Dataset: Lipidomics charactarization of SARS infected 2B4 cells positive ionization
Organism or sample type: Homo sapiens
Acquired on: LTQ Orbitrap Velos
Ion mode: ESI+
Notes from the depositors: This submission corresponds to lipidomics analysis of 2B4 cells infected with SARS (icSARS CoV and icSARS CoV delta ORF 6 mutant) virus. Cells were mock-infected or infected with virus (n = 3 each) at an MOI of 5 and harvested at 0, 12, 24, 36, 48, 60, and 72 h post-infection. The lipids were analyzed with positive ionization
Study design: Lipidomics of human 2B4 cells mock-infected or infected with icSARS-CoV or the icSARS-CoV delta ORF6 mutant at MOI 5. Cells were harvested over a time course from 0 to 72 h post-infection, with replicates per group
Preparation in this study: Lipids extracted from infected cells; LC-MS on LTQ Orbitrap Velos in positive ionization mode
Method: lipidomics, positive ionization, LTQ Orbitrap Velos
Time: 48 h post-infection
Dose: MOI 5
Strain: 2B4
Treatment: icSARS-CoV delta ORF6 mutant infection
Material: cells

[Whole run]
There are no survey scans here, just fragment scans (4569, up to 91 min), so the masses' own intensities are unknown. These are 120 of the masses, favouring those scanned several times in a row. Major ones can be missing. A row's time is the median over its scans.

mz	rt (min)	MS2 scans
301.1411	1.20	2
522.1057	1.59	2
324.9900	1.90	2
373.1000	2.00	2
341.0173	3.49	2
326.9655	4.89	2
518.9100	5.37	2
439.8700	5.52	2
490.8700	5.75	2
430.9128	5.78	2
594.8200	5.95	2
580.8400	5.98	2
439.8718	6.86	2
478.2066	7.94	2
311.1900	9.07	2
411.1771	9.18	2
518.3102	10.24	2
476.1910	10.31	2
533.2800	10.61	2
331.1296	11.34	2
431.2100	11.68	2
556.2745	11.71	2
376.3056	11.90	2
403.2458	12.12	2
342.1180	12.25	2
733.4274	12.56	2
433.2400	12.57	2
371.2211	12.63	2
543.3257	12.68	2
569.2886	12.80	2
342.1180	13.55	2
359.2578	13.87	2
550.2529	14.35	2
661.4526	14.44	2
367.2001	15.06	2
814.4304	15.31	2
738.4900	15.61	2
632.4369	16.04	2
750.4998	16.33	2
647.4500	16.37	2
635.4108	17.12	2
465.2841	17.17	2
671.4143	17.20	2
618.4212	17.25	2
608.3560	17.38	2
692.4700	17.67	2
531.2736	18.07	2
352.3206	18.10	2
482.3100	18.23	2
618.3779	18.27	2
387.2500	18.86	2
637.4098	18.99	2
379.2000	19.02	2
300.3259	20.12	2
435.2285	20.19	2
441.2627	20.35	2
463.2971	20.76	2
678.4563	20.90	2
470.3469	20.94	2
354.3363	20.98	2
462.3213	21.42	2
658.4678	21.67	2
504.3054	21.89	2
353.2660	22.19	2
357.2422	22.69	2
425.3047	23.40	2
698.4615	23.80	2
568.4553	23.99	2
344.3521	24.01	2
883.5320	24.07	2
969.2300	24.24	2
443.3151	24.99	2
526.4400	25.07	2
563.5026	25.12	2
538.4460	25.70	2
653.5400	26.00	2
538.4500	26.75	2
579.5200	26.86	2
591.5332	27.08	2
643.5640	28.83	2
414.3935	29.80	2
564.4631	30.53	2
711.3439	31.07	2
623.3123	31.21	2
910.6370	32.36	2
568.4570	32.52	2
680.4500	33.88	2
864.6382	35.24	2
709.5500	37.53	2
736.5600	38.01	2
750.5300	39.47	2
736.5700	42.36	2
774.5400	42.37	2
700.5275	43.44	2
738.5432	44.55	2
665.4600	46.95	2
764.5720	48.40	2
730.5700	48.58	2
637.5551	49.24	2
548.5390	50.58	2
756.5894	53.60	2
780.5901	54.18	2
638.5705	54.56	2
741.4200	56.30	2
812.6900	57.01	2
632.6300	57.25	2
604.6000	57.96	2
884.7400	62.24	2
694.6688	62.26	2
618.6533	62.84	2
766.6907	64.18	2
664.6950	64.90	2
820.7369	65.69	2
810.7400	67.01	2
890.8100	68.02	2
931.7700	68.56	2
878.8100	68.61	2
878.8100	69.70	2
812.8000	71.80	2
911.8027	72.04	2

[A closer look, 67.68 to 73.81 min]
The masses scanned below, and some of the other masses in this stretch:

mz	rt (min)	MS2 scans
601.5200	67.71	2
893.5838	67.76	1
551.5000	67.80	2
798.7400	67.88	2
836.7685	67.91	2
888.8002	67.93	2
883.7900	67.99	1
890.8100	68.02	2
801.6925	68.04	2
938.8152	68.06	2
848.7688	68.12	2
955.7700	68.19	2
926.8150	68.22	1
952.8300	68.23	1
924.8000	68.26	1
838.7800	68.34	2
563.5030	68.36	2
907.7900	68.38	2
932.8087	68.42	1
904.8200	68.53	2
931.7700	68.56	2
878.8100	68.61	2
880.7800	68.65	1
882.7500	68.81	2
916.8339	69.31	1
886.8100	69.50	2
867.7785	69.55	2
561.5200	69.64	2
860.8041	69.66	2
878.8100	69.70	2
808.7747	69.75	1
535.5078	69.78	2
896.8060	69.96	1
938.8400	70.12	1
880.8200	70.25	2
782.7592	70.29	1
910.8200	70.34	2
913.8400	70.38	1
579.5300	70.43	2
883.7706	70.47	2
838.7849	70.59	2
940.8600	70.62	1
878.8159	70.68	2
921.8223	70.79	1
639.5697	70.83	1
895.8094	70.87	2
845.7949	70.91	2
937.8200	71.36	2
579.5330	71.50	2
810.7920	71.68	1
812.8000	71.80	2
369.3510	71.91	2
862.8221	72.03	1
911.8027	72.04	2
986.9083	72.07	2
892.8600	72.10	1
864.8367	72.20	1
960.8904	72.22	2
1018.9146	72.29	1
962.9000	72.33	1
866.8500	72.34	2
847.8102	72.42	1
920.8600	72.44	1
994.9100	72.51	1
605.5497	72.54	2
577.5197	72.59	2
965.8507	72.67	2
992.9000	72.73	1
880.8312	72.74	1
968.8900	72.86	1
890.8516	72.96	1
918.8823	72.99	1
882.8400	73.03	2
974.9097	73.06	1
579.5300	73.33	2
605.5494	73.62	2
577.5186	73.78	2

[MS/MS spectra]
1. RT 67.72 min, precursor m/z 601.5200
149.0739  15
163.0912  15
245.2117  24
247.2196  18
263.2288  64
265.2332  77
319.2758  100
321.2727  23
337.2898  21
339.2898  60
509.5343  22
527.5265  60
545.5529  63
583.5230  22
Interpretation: Tentative composition C39H69O4+. A better scan would help confirm this. Some main peaks are unassigned, so the spectrum may be mixed.

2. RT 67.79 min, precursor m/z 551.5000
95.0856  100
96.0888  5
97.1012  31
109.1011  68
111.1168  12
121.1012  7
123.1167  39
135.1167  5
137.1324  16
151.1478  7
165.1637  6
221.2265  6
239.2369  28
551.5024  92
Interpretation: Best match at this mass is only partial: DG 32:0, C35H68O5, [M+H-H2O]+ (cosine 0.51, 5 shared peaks). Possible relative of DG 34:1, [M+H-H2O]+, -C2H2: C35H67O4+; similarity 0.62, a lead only. Ranked ion formulas (unconfirmed): C35H67O4+ 0.34. Small ions: 165.1637 C12H21+, 151.1478 C11H19+, 137.1324 C10H17+, 135.1167 C10H15+, 123.1167 C9H15+, 121.1012 C9H13+, 111.1168 C8H15+, 109.1011 C8H13+, 97.1012 C7H13+, 95.0856 C7H11+.

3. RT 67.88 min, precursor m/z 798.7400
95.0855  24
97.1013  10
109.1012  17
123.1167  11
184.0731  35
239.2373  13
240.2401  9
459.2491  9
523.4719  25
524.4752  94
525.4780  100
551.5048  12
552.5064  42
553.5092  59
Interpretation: Small ions: 123.1167 C9H15+, 109.1012 C8H13+, 97.1013 C7H13+, 95.0855 C7H11+.

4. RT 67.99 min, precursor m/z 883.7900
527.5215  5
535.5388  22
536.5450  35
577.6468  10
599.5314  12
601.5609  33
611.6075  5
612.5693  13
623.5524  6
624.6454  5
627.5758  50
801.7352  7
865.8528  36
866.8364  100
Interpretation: Tentative composition C57H104NO5+. What was isolated is the M+1 isotope of that ion.

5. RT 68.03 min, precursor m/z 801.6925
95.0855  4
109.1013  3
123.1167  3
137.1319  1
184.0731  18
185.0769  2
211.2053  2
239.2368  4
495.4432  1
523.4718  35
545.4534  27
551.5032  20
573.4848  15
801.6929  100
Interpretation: Small ions: 123.1167 C9H15+, 109.1013 C8H13+, 95.0855 C7H11+.

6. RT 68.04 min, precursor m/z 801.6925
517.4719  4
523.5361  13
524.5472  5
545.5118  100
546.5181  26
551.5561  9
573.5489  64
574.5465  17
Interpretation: The ion is C49H94NaO6+. A better scan would help confirm this.

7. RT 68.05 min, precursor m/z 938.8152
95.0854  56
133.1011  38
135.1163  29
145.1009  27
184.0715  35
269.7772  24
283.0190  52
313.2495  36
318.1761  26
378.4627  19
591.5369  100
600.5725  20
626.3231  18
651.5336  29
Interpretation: Small ions: 145.1009 C11H13+, 135.1163 C10H15+, 133.1011 C10H13+, 95.0854 C7H11+.

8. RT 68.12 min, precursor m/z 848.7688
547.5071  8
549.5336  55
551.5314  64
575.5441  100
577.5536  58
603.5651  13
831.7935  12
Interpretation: The ion is C53H102NO6+. A better scan would help confirm this.

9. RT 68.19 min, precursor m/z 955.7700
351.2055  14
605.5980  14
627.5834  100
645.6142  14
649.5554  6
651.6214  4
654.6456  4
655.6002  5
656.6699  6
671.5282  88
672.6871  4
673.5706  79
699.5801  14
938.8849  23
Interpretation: The ion is C61H104NaO6+. A better scan would help confirm this.

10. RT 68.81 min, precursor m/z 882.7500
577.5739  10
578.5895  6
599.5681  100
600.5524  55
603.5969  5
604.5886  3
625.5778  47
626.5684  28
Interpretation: Tentative composition C56H100NO6+. A better scan would help confirm this.

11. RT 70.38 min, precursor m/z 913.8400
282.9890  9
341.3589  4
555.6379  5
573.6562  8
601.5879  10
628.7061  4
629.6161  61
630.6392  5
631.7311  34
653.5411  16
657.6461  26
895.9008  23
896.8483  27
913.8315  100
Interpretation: Tentative composition C59H110NO5+. What was isolated is the M+1 isotope of that ion.

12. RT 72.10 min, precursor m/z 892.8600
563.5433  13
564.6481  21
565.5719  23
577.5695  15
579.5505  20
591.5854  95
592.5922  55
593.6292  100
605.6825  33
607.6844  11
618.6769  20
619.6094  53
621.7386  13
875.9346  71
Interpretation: Tentative composition C57H112NO5+. What was isolated is the M+2 isotope of that ion.

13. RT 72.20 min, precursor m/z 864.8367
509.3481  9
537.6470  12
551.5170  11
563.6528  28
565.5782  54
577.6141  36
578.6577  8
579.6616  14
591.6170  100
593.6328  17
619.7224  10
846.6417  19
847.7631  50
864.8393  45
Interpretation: Tentative composition C55H110NO5+. A better scan would help confirm this.

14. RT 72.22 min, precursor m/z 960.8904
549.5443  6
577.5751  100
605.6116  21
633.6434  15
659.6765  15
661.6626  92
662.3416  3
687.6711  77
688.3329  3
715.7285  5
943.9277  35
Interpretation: The ion is C61H118NO6+. A better scan would help confirm this.

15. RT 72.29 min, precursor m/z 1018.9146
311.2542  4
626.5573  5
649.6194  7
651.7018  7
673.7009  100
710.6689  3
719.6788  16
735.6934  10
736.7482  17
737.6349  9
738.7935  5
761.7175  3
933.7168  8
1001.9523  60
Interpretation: Tentative composition C67H120NO5+. Another ion of the same compound would help confirm this.

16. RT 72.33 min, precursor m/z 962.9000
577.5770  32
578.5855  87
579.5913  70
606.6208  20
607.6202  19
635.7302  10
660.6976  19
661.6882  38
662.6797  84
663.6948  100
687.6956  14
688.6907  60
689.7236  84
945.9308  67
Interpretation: Tentative composition C61H118NO6+. What was isolated is the M+2 isotope of that ion.

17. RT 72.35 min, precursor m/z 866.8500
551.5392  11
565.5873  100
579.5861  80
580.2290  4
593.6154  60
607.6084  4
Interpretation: Tentative composition C55H112NO5+. A better scan would help confirm this.

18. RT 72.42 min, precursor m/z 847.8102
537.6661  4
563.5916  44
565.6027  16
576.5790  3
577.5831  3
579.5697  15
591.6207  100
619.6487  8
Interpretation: Tentative composition C55H107O5+. Another ion of the same compound would help confirm this. Some main peaks are unassigned, so the spectrum may be mixed.

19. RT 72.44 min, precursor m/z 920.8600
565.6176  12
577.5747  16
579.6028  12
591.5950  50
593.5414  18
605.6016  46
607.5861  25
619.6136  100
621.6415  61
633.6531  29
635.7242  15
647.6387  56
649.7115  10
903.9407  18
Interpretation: Tentative composition C58H114NO6+.

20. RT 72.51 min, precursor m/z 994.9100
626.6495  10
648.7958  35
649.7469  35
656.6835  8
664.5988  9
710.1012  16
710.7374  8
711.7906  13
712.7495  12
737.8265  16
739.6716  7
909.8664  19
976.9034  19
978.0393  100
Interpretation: Tentative composition C65H120NO5+. Another ion of the same compound would help confirm this.

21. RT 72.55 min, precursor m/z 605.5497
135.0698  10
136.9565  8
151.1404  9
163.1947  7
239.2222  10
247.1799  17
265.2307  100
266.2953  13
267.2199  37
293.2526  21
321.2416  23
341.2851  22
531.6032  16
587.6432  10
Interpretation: The ion is C39H73O4+. A better scan would help confirm this. Some main peaks are unassigned, so the spectrum may be mixed.

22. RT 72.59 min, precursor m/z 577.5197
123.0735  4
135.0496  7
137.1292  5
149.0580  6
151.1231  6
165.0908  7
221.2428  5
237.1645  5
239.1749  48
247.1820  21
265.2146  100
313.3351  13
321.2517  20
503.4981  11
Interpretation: Tentative composition C37H69O4+. A better scan would help confirm this.

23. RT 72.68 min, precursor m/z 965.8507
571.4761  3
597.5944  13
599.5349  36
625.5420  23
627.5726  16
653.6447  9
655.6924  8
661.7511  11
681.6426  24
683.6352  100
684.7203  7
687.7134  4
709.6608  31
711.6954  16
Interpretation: Tentative composition C61H114NaO6+.
Assigned peaks:
599.5349 = C38H72NaO3+
625.5420 = C38H73O6+
627.5726 = C42H75O3+
653.6447 = C42H85O4+
683.6352 = C46H83O3+
711.6954 = C47H92NaO2+

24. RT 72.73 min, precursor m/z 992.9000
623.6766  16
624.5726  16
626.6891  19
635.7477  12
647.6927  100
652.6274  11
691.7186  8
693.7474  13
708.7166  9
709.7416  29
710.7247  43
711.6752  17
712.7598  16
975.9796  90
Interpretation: Tentative composition C65H118NO5+. A better scan would help confirm this.

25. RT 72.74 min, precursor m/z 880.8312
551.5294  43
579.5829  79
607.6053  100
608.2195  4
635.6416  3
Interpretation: The ion is C55H110NO6+.

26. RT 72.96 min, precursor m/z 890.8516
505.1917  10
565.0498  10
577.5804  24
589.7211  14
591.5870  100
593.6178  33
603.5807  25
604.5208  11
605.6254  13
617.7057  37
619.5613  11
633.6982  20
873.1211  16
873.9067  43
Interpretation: Tentative composition C57H112NO5+.

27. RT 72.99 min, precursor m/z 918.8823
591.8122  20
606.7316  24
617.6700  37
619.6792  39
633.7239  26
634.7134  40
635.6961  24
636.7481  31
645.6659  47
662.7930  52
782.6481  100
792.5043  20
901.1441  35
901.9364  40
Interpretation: Tentative composition C59H116NO5+. A better scan would help confirm this.

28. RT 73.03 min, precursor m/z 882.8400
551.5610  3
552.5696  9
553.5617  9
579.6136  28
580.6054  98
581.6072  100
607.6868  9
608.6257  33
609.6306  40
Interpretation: Tentative composition C55H110NO6+. What was isolated is the M+2 isotope of that ion.

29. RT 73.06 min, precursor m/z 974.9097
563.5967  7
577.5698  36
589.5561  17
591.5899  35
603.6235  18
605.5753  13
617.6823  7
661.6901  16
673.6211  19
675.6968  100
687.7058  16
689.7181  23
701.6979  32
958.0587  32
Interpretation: Tentative composition C62H120NO6+.

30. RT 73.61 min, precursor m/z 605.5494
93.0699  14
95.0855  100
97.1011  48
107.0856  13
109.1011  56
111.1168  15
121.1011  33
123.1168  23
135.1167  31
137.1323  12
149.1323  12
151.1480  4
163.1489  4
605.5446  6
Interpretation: C39H73O4+; most likely C39H74O5 as [M+H-H2O]+. No structure assigned.
Assigned peaks:
93.0699 = C7H9+
95.0855 = C7H11+
97.1011 = C7H13+
107.0856 = C8H11+
109.1011 = C8H13+
111.1168 = C8H15+
121.1011 = C9H13+
123.1168 = C9H15+
135.1167 = C10H15+
137.1323 = C10H17+
149.1323 = C11H17+
605.5446 = C39H73O4+ precursor

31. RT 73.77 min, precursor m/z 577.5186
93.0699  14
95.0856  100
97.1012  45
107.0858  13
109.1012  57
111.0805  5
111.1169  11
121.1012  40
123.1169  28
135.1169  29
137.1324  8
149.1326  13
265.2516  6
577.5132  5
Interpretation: The ion is C37H69O4+. Likely class: Glycerolipids.
Assigned peaks:
93.0699 = C7H9+
95.0856 = C7H11+
97.1012 = C7H13+
107.0858 = C8H11+
109.1012 = C8H13+
111.0805 = C7H11O+
111.1169 = C8H15+
121.1012 = C9H13+
123.1169 = C9H15+
135.1169 = C10H15+
137.1324 = C10H17+
149.1326 = C11H17+
265.2516 = C18H33O+
577.5132 = C37H69O4+ precursor

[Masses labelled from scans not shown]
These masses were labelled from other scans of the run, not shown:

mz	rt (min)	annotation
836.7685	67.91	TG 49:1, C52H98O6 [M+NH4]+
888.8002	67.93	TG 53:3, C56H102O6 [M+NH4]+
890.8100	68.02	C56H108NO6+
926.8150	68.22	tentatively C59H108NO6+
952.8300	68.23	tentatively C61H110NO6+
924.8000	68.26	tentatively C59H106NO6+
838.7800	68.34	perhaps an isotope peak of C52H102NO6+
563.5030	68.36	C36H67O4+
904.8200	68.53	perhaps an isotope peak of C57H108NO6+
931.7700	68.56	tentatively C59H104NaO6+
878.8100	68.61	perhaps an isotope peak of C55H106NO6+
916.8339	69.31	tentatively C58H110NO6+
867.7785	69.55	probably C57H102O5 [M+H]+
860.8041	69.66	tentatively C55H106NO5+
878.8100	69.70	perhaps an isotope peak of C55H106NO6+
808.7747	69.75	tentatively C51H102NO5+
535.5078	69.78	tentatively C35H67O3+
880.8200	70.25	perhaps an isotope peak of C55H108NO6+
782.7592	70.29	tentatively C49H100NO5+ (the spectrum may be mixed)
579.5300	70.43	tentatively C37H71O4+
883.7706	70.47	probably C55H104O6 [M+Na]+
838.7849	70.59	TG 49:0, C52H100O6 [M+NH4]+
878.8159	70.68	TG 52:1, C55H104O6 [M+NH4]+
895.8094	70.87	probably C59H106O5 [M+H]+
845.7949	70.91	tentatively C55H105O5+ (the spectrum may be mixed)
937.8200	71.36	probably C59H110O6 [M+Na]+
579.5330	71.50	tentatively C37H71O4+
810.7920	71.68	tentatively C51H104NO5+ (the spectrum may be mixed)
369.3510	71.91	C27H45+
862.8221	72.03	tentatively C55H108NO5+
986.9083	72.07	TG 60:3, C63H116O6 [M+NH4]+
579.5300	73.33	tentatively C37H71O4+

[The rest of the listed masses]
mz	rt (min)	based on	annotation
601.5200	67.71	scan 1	tentatively C39H69O4+ (the spectrum may be mixed)
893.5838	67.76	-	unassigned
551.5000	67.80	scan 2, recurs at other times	unassigned (perhaps background, or a peak's tail)
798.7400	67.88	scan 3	unassigned
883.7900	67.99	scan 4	perhaps an isotope peak of C57H104NO5+
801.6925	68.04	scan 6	probably C49H94NaO6+
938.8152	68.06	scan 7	unassigned
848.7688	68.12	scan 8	probably C53H102NO6+
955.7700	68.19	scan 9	probably C61H104NaO6+
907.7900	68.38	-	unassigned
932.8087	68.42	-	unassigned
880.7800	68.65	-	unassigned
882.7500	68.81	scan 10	tentatively C56H100NO6+
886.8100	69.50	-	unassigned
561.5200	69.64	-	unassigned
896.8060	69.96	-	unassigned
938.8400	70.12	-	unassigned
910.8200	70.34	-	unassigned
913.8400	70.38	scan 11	perhaps an isotope peak of C59H110NO5+
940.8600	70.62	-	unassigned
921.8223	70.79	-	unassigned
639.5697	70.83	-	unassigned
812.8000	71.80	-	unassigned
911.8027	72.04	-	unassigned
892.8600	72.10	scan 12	perhaps an isotope peak of C57H112NO5+
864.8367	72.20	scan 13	tentatively C55H110NO5+
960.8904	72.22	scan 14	probably C61H118NO6+
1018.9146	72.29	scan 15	tentatively C67H120NO5+
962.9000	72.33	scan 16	perhaps an isotope peak of C61H118NO6+
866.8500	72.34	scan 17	tentatively C55H112NO5+
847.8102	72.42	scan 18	tentatively C55H107O5+ (the spectrum may be mixed)
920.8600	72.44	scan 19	tentatively C58H114NO6+
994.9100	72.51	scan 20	tentatively C65H120NO5+
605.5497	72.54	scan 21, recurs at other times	probably C39H73O4+ (the spectrum may be mixed) (perhaps background, or a peak's tail)
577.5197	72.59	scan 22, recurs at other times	tentatively C37H69O4+ (perhaps background, or a peak's tail)
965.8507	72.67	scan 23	tentatively C61H114NaO6+
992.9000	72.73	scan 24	tentatively C65H118NO5+
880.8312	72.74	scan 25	probably C55H110NO6+
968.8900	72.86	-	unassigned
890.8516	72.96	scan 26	tentatively C57H112NO5+
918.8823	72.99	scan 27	tentatively C59H116NO5+
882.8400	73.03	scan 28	perhaps an isotope peak of C55H110NO6+
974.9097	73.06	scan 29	tentatively C62H120NO6+
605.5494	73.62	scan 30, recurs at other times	probably C39H74O5 [M+H-H2O]+ (perhaps background, or a peak's tail)
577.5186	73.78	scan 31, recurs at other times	C37H69O4+ (perhaps background, or a peak's tail)